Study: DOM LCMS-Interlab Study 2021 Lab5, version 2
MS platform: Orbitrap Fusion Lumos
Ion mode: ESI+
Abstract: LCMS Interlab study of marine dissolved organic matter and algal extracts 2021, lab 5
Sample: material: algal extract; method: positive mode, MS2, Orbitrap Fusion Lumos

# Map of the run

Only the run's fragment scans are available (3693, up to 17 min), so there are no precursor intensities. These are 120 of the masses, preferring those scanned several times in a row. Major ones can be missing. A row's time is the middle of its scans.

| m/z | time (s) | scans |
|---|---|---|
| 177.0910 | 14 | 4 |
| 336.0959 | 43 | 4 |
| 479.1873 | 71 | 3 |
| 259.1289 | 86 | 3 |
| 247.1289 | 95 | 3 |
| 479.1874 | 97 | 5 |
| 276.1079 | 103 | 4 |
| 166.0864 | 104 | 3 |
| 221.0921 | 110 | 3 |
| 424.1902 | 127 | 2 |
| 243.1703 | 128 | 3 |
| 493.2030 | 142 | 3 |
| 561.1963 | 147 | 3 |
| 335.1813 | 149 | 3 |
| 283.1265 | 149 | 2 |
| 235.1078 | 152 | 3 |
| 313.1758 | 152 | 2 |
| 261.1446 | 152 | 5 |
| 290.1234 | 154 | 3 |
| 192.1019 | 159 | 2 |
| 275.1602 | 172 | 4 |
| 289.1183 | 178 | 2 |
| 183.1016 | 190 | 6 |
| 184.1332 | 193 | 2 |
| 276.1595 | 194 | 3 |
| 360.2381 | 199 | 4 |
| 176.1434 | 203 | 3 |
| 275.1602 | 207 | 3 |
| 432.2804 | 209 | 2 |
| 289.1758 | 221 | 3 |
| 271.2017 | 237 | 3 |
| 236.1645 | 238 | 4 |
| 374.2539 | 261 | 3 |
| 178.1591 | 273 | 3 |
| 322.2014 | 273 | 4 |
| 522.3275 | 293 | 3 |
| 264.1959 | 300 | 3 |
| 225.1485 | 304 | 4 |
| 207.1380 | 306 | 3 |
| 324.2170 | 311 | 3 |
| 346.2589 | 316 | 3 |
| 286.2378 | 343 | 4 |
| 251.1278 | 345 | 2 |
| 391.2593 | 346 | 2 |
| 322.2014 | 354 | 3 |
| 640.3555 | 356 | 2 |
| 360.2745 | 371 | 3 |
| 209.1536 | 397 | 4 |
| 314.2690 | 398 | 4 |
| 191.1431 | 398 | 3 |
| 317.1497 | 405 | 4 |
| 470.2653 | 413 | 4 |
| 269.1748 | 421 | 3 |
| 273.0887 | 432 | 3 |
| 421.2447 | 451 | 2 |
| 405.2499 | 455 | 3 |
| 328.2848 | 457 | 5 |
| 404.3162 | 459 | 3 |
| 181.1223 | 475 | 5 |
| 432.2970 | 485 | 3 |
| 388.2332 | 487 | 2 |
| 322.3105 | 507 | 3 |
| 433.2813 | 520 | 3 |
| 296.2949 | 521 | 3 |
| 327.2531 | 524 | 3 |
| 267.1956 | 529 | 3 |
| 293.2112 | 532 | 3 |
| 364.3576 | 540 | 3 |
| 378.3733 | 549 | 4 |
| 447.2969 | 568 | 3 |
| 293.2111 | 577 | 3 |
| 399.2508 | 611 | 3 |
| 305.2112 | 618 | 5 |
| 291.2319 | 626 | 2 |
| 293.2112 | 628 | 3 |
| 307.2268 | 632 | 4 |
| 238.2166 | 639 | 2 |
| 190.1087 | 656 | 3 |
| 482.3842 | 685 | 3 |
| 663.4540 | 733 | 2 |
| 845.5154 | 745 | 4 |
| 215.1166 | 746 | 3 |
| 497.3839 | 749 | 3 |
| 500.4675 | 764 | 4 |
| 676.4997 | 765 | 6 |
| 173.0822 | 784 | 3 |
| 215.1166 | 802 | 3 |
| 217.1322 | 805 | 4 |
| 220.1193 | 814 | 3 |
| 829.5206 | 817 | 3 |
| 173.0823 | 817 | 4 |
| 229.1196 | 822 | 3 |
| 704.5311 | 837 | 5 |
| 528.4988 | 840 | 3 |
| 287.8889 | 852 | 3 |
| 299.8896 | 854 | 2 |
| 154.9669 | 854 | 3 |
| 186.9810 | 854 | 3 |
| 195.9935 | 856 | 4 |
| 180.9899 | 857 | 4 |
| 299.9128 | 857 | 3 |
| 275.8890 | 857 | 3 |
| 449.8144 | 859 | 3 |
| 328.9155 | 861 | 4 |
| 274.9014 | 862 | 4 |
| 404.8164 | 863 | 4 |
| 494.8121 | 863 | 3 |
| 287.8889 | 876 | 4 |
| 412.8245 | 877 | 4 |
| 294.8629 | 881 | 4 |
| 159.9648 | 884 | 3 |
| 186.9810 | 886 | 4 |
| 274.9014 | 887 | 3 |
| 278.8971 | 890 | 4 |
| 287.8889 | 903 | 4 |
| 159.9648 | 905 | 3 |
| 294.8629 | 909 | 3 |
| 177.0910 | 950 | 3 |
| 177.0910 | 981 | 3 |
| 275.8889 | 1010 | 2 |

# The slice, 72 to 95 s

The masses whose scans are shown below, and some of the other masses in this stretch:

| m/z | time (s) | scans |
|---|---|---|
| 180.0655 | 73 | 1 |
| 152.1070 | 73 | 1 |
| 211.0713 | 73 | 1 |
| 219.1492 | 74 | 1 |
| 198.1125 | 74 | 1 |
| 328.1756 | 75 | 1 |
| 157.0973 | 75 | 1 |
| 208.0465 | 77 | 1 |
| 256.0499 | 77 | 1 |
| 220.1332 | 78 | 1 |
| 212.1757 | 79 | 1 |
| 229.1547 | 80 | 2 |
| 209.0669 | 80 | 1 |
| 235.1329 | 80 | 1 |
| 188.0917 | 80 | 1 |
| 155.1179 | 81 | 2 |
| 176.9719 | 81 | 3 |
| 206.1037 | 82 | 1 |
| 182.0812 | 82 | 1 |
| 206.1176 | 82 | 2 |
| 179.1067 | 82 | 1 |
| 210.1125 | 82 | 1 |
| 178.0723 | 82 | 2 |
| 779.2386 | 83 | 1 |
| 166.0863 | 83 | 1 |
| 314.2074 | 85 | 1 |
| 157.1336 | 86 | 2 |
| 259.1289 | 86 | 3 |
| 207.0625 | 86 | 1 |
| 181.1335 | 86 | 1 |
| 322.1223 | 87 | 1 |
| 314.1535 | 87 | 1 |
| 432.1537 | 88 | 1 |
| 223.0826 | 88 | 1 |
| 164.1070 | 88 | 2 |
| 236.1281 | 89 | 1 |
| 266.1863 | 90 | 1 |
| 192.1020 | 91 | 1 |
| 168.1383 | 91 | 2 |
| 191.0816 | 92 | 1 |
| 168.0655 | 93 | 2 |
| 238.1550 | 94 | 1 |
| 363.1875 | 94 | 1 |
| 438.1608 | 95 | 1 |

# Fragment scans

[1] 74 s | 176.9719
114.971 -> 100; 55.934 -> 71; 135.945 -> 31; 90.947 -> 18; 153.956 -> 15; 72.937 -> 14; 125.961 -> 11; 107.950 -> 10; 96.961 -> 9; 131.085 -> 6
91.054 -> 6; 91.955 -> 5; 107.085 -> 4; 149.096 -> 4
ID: Likely inorganic or metal-containing ion.

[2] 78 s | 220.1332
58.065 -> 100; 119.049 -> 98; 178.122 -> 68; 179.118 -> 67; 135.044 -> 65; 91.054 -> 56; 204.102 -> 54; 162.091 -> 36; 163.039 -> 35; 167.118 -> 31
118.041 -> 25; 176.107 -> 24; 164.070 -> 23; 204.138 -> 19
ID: Best ion formula, uncertain: C13H18NO2+.
Peaks: 58.065 C3H8N+ (loss of C10H10O2) | 91.054 C7H7+ (loss of C6H11NO2) | 118.041 C8H6O+• | 119.049 C8H7O+ (loss of C5H11NO) | 135.044 C8H7O2+ (loss of C5H11N) | 162.091 C10H12NO+ (loss of C3H6O) | 164.070 C9H10NO2+ (loss of C4H8) | 176.107 C11H14NO+ (loss of C2H4O) | 178.122 C11H16NO+ (loss of C2H2O) | 204.102 C12H14NO2+ (loss of CH4)

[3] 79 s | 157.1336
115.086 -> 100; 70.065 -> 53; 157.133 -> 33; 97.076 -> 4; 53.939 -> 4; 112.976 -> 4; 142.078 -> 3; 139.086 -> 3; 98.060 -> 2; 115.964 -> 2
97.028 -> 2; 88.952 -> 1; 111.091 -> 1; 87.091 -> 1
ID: Ion C8H17N2O+, likely [M+H]+ of C8H16N2O; structure open.
Peaks: 70.065 C4H8N+ (loss of C4H9NO) | 97.076 C5H9N2+ (loss of C3H8O) | 115.086 C5H11N2O+ (loss of C3H6) | 157.133 C8H17N2O+ (precursor)

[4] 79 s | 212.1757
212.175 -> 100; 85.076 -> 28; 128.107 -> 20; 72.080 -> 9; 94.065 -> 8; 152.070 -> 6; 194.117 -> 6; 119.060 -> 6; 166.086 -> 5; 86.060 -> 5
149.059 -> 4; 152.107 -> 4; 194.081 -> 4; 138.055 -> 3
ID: Best ion formula, uncertain: C11H22N3O+. The call may need more than this one scan.
Peaks: 72.080 C4H10N+ (loss of C7H12N2O) | 85.076 C4H9N2+ (loss of C7H13NO) | 86.060 C4H8NO+ (loss of C7H14N2) | 94.065 C6H8N+ (loss of C5H14N2O) | 128.107 C7H14NO+ (loss of C4H8N2) | 152.107 C9H14NO+ (loss of C2H8N2) | 212.175 C11H22N3O+ (precursor)

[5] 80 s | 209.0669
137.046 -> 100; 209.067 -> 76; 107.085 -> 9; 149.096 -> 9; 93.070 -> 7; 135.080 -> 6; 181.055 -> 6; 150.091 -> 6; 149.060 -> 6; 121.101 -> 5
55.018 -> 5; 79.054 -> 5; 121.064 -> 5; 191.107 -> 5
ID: [M+H]+ of C8H8N4O3; a weak lead is 3-(6-oxo-1H-purin-9-yl)propanoic acid, O=C(O)CCn1cnc2c(=O)[nH]cnc21 or something close to it.
Peaks: 55.018 C3H3O+ (loss of C5H6N4O2) | 79.054 C6H7+ (loss of C2H2N4O3) | 137.046 C5H5N4O+ (loss of C3H4O2) | 209.067 C8H9N4O3+ (precursor)
Possible structures for C8H8N4O3 [M+H]+ (probability): 3-(6-oxo-1H-purin-9-yl)propanoic acid, O=C(O)CCn1cnc2c(=O)[nH]cnc21 0.29 | other 0.71

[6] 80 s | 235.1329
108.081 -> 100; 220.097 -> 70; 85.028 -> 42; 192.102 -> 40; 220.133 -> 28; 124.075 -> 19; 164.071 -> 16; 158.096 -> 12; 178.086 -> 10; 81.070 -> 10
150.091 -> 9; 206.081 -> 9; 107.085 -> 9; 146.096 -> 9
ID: Best ion formula, uncertain: C14H19O3+. This ion alone may not settle the call. Some main peaks are unassigned, so the spectrum may be mixed.

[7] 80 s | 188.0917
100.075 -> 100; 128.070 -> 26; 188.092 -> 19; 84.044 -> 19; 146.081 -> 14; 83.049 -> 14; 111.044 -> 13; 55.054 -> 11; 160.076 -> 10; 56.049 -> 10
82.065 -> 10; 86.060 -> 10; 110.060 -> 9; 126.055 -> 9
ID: Composition C8H14NO4+; not identified further.
Peaks: 55.054 C4H7+ (loss of C4H7NO4) | 56.049 C3H6N+ (loss of C5H8O4) | 82.065 C5H8N+ (loss of C3H6O4) | 83.049 C5H7O+ (loss of C3H7NO3) | 84.044 C4H6NO+ (loss of C4H8O3) | 86.060 C4H8NO+ (loss of C4H6O3) | 100.075 C5H10NO+ (loss of C3H4O3) | 110.060 C6H8NO+ (loss of C2H6O3) | 111.044 C6H7O2+ (loss of C2H7NO2) | 126.055 C6H8NO2+ (loss of C2H6O2) | 128.070 C6H10NO2+ (loss of C2H4O2) | 146.081 C6H12NO3+ (loss of C2H2O) | 188.092 C8H14NO4+ (precursor)

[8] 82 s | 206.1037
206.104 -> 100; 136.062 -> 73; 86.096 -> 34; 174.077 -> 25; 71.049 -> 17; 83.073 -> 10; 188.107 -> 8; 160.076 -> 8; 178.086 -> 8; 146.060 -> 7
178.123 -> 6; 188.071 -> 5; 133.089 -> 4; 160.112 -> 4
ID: Precursor ion composition C9H12N5O+; no structure assigned.
Peaks: 71.049 C4H7O+ (loss of C5H5N5) | 136.062 C5H6N5+ (loss of C4H6O) | 174.077 C8H8N5+ (loss of CH4O) | 206.104 C9H12N5O+ (precursor)

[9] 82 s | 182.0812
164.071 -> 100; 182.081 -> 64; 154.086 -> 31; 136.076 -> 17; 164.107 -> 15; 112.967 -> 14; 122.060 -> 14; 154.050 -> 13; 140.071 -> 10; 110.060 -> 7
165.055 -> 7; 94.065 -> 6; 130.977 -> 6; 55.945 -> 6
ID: Ion C9H12NO3+, likely [M+H]+ of C9H11NO3; structure open.
Peaks: 94.065 C6H8N+ (loss of C3H4O3) | 110.060 C6H8NO+ (loss of C3H4O2) | 122.060 C7H8NO+ (loss of C2H4O2) | 136.076 C8H10NO+ (loss of CH2O2) | 140.071 C7H10NO2+ (loss of C2H2O) | 154.050 C7H8NO3+ (loss of C2H4) | 154.086 C8H12NO2+ (loss of CO) | 164.071 C9H10NO2+ (loss of H2O) | 165.055 C9H9O3+ (loss of NH3) | 182.081 C9H12NO3+ (precursor)
Possible structures for C9H11NO3 [M+H]+ (probability): Tyrosine, NC(Cc1ccc(O)cc1)C(=O)O 0.12 | N-but-2-enoyl-N-formylbut-2-enamide, CC=CC(=O)N(C=O)C(=O)C=CC 0.04 | 3-(ethylamino)-4-hydroxybenzoic acid, CCNc1cc(C(=O)O)ccc1O 0.03 | other 0.81

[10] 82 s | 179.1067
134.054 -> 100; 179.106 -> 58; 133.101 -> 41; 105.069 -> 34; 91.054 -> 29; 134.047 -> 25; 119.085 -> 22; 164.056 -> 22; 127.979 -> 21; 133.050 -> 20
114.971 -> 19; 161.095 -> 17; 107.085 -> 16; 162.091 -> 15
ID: Composition C11H15O2+; not identified further.
Peaks: 91.054 C7H7+ (loss of C4H8O2) | 105.069 C8H9+ (loss of C3H6O2) | 107.085 C8H11+ (loss of C3H4O2) | 119.085 C9H11+ (loss of C2H4O2) | 133.101 C10H13+ (loss of CH2O2) | 161.095 C11H13O+ (loss of H2O) | 179.106 C11H15O2+ (precursor)

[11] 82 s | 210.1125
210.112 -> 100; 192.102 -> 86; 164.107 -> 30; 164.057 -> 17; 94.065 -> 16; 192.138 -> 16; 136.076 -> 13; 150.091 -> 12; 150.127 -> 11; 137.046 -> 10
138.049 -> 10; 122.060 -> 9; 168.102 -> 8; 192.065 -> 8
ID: Ion C11H16NO3+, likely [M+H]+ of C11H15NO3; structure open.
Peaks: 94.065 C6H8N+ (loss of C5H8O3) | 122.060 C7H8NO+ (loss of C4H8O2) | 136.076 C8H10NO+ (loss of C3H6O2) | 137.046 C7H7NO2+• | 150.091 C9H12NO+ (loss of C2H4O2) | 164.107 C10H14NO+ (loss of CH2O2) | 168.102 C9H14NO2+ (loss of C2H2O) | 192.102 C11H14NO2+ (loss of H2O) | 210.112 C11H16NO3+ (precursor)

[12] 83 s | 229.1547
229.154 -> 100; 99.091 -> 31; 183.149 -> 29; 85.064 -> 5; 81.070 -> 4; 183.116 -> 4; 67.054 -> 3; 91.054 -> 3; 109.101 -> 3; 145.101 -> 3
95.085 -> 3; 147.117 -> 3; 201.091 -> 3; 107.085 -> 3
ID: Ion C11H21N2O3+, likely [M+H]+ of C11H20N2O3; structure open.
Peaks: 67.054 C5H7+ (loss of C6H14N2O3) | 81.070 C6H9+ (loss of C5H12N2O3) | 85.064 C5H9O+ (loss of C6H12N2O2) | 91.054 C7H7+ | 95.085 C7H11+ (loss of C4H10N2O3) | 99.091 C5H11N2+ (loss of C6H10O3) | 107.085 C8H11+ (loss of C3H10N2O3) | 109.101 C8H13+ (loss of C3H8N2O3) | 183.149 C10H19N2O+ (loss of CH2O2) | 229.154 C11H21N2O3+ (precursor)

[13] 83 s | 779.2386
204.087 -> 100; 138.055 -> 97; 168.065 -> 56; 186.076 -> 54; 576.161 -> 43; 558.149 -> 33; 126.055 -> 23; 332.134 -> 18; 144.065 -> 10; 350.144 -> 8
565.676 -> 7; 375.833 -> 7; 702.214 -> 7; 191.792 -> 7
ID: Best ion formula, uncertain: C28H47N2O21S+.
Peaks: 126.055 C6H8NO2+ | 138.055 C7H8NO2+ | 144.065 C6H10NO3+ | 168.065 C8H10NO3+ | 186.076 C8H12NO4+ | 204.087 C8H14NO5+ | 332.134 C14H22NO8+ | 350.144 C14H24NO9+ | 576.161 C16H34NO21+

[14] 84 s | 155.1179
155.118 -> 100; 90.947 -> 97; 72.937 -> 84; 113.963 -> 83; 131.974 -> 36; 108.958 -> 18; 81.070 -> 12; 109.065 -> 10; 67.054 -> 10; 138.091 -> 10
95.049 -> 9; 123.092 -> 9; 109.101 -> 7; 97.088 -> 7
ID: Best ion formula, uncertain: C8H15N2O+. The call may need more than this one scan. Some main peaks are unassigned, so the spectrum may be mixed.

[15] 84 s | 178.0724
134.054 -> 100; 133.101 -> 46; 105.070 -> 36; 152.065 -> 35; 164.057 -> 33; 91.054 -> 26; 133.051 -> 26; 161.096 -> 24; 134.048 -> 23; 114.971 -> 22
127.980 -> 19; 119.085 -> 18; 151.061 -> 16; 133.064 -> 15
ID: Composition C7H8N5O+; not identified further. This scan alone may not settle the call. Some main peaks are unassigned, so the spectrum may be mixed.

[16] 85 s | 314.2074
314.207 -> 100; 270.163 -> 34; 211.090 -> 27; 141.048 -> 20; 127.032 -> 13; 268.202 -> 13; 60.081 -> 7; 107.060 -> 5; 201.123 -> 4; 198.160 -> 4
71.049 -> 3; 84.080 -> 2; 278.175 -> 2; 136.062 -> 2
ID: Losses from the precursor: CH2O2 to 268.202. Low-mass fragments fit 136.062 C5H6N5+, 107.060 C6H7N2+, 84.080 C5H10N+, 71.049 C4H7O+, 60.081 C3H10N+.

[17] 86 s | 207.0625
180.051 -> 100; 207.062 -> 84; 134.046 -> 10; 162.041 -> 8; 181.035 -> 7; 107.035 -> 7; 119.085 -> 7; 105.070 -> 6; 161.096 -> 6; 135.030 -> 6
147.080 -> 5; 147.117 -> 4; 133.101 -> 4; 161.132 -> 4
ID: Ion C7H7N6O2+, likely [M+H]+ of C7H6N6O2; structure open. Class: Pteridines and derivatives.
Peaks: 107.035 C4H3N4+ (loss of C3H4N2O2) | 134.046 C5H4N5+ (loss of C2H3NO2) | 135.030 C5H3N4O+ (loss of C2H4N2O) | 162.041 C6H4N5O+ (loss of CH3NO) | 180.051 C6H6N5O2+ (loss of HCN) | 207.062 C7H7N6O2+ (precursor)
Possible structures for C7H6N6O2 [M+H]+ (probability): 2-amino-4-oxo-3H-pteridine-7-carboxamide, NC(=O)c1cnc2c(=O)[nH]c(N)nc2n1 0.08 | NC(=O)c1cnc2[nH]c(N)nc(=O)c2n1 (in silico) 0.08 | other 0.84

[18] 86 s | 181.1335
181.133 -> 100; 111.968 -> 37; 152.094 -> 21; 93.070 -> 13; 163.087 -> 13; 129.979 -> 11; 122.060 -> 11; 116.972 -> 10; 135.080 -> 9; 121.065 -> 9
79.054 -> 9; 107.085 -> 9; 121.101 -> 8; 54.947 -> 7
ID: Ion C10H17N2O+, likely [M+H]+ of C10H16N2O; structure open.
Peaks: 79.054 C6H7+ (loss of C4H10N2O) | 93.070 C7H9+ (loss of C3H8N2O) | 107.085 C8H11+ (loss of C2H6N2O) | 121.065 C8H9O+ (loss of C2H8N2) | 121.101 C9H13+ (loss of CH4N2O) | 122.060 C7H8NO+ (loss of C3H9N) | 135.080 C9H11O+ (loss of CH6N2) | 152.094 C8H12N2O+• | 181.133 C10H17N2O+ (precursor)

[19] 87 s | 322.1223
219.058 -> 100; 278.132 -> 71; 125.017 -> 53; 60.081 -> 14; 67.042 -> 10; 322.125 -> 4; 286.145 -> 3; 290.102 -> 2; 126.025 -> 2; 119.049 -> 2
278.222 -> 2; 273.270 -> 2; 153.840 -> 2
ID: Ranked ion formulas (unconfirmed): C15H20N3O3S+, score 0.90. Top candidate: [M+H]+ of C15H19N3O3S. If C15H20N3O3S+: peaks explained: 278.132 C14H20N3OS+, 219.058 C11H11N2OS+, 125.017 C5H5N2S+, 60.081 C3H10N+. Losses from the precursor: CO2 to 278.132.

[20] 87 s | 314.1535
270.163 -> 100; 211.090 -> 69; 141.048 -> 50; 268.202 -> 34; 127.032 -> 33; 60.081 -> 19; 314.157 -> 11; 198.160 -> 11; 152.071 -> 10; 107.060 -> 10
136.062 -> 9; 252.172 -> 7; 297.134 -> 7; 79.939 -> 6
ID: Ranked ion formulas (unconfirmed): C14H24N3O3S+, score 0.86. Top candidate: [M+H]+ of C14H23N3O3S. If C14H24N3O3S+: peaks explained: 270.163 C13H24N3OS+, 211.090 C10H15N2OS+, 198.160 C10H20N3O+, 152.071 C8H10NO2+, 141.048 C6H9N2S+, 127.032 C5H7N2S+, 107.060 C6H7N2+, 60.081 C3H10N+. Losses from the precursor: CO2 to 270.163.

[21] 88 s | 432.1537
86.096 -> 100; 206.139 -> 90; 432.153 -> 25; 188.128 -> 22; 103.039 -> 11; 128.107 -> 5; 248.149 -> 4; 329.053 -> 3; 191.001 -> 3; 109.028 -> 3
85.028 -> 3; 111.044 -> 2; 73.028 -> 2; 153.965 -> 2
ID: Low-mass fragments fit 128.107 C7H14NO+, 103.039 C4H7O3+, 86.096 C5H12N+.

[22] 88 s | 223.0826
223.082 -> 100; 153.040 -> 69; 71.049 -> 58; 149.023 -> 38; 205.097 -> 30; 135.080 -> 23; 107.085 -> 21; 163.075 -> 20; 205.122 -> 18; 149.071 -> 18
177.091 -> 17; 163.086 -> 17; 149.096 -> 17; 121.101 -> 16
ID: Best ion formula, uncertain: C9H11N4O3+. The call may need more than this one scan.
Peaks: 71.049 C4H7O+ (loss of C5H4N4O2) | 149.071 C8H9N2O+ (loss of CH2N2O2) | 153.040 C5H5N4O2+ (loss of C4H6O) | 223.082 C9H11N4O3+ (precursor)

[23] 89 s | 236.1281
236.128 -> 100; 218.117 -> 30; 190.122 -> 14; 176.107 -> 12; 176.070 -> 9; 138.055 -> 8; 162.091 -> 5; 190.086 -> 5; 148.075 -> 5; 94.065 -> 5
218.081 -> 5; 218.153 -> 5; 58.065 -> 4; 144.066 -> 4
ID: Ion C13H18NO3+, likely [M+H]+ of C13H17NO3; structure open.
Peaks: 58.065 C3H8N+ (loss of C10H10O3) | 94.065 C6H8N+ (loss of C7H10O3) | 138.055 C7H8NO2+ (loss of C6H10O) | 144.066 C6H10NO3+ (loss of C7H8) | 148.075 C9H10NO+ (loss of C4H8O2) | 162.091 C10H12NO+ (loss of C3H6O2) | 176.070 C10H10NO2+ (loss of C3H8O) | 176.107 C11H14NO+ (loss of C2H4O2) | 190.086 C11H12NO2+ (loss of C2H6O) | 190.122 C12H16NO+ (loss of CH2O2) | 218.117 C13H16NO2+ (loss of H2O) | 236.128 C13H18NO3+ (precursor)

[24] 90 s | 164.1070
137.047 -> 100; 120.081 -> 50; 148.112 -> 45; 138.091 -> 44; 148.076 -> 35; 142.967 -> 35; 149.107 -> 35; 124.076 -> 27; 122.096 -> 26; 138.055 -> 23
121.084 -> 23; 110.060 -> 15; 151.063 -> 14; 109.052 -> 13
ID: Best ion formula, uncertain: C10H14NO+.

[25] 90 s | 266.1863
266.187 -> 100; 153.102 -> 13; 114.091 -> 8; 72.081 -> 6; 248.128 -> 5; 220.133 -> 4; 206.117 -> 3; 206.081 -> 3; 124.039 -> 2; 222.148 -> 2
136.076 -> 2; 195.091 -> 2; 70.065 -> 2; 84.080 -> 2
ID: Ranked ion formulas (unconfirmed): C14H24N3O2+, score 0.67. Top candidate: [M+H]+ of C14H23N3O2. If C14H24N3O2+: fragment formulas: 222.148 C13H20NO2+, 220.133 C13H18NO2+, 206.117 C12H16NO2+, 153.102 C8H13N2O+, 136.076 C8H10NO+, 124.039 C6H6NO2+, 114.091 C6H12NO+, 84.080 C5H10N+, 72.081 C4H10N+, 70.065 C4H8N+.

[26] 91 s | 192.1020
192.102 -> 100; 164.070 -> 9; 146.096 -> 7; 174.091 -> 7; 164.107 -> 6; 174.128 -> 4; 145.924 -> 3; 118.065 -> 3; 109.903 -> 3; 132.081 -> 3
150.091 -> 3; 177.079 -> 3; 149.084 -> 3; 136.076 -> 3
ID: Composition C11H14NO2+; not identified further.
Peaks: 118.065 C8H8N+ (loss of C3H6O2) | 132.081 C9H10N+ (loss of C2H4O2) | 136.076 C8H10NO+ (loss of C3H4O) | 146.096 C10H12N+ (loss of CH2O2) | 149.084 C9H11NO+• | 150.091 C9H12NO+ (loss of C2H2O) | 164.070 C9H10NO2+ (loss of C2H4) | 164.107 C10H14NO+ (loss of CO) | 174.091 C11H12NO+ (loss of H2O) | 177.079 C10H11NO2+• | 192.102 C11H14NO2+ (precursor)

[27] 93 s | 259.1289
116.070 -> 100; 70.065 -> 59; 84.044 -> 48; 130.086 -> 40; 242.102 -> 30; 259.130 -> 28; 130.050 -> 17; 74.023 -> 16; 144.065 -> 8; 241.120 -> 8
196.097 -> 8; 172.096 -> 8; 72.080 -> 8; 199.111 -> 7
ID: Ion C11H19N2O5+, likely [M+H]+ of C11H18N2O5; structure open. Class: Carboxylic acids and derivatives.
Peaks: 70.065 C4H8N+ (loss of C7H11NO5) | 72.080 C4H10N+ (loss of C7H9NO5) | 74.023 C2H4NO2+ (loss of C9H15NO3) | 84.044 C4H6NO+ (loss of C7H13NO4) | 116.070 C5H10NO2+ (loss of C6H9NO3) | 130.050 C5H8NO3+ (loss of C6H11NO2) | 130.086 C6H12NO2+ (loss of C5H7NO3) | 144.065 C6H10NO3+ (loss of C5H9NO2) | 172.096 C8H14NO3+ (loss of C3H5NO2) | 196.097 C10H14NO3+ (loss of CH5NO2) | 242.102 C11H16NO5+ (loss of NH3) | 259.130 C11H19N2O5+ (precursor)

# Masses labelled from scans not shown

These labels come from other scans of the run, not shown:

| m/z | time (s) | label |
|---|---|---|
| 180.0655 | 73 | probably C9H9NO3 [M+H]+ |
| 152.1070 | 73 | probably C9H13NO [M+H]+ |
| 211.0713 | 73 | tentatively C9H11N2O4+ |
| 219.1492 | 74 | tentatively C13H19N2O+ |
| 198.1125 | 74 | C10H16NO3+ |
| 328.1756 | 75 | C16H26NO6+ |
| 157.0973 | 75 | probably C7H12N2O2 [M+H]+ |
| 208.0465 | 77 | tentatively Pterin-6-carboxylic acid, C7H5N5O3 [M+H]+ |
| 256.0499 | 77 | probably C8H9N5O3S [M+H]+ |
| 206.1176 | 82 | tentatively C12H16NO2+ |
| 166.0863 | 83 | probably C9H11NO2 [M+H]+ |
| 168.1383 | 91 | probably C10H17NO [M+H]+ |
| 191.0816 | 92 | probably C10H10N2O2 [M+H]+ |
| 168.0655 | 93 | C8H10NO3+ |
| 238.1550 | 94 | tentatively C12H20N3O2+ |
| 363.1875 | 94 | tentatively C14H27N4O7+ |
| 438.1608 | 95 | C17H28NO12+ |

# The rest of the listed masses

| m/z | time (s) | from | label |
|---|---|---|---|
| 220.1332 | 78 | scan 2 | tentatively C13H18NO2+ |
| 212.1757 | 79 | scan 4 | tentatively C11H22N3O+ |
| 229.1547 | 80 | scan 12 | probably C11H20N2O3 [M+H]+ |
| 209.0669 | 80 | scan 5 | tentatively 3-(6-oxo-1H-purin-9-yl)propanoic acid or an isomer, C8H8N4O3 [M+H]+ |
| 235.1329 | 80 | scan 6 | tentatively C14H19O3+ (the spectrum may be mixed) |
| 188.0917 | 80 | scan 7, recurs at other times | C8H14NO4+ (perhaps background, or a peak's tail) |
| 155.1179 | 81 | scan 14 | tentatively C8H15N2O+ (the spectrum may be mixed) |
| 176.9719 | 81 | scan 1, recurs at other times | probably an inorganic or metal-containing ion (perhaps background, or a peak's tail) |
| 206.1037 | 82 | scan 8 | C9H12N5O+ |
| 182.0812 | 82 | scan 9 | probably C9H11NO3 [M+H]+ |
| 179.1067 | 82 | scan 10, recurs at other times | C11H15O2+ (perhaps background, or a peak's tail) |
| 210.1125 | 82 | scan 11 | probably C11H15NO3 [M+H]+ |
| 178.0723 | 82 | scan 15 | probably C7H8N5O+ (the spectrum may be mixed) |
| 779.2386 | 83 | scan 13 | tentatively C28H47N2O21S+ |
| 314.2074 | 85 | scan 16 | unlabelled |
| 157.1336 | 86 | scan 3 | probably C8H16N2O [M+H]+ |
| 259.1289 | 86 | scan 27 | probably C11H18N2O5 [M+H]+ |
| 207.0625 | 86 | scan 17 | probably C7H6N6O2 [M+H]+ |
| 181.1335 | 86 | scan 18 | probably C10H16N2O [M+H]+ |
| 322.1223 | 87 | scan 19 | unlabelled |
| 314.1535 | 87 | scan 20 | unlabelled |
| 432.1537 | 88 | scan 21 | unlabelled |
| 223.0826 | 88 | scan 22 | tentatively C9H11N4O3+ |
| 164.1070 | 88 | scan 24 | tentatively C10H14NO+ |
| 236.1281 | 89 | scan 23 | probably C13H17NO3 [M+H]+ |
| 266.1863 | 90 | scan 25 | unlabelled |
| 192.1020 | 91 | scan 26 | C11H14NO2+ |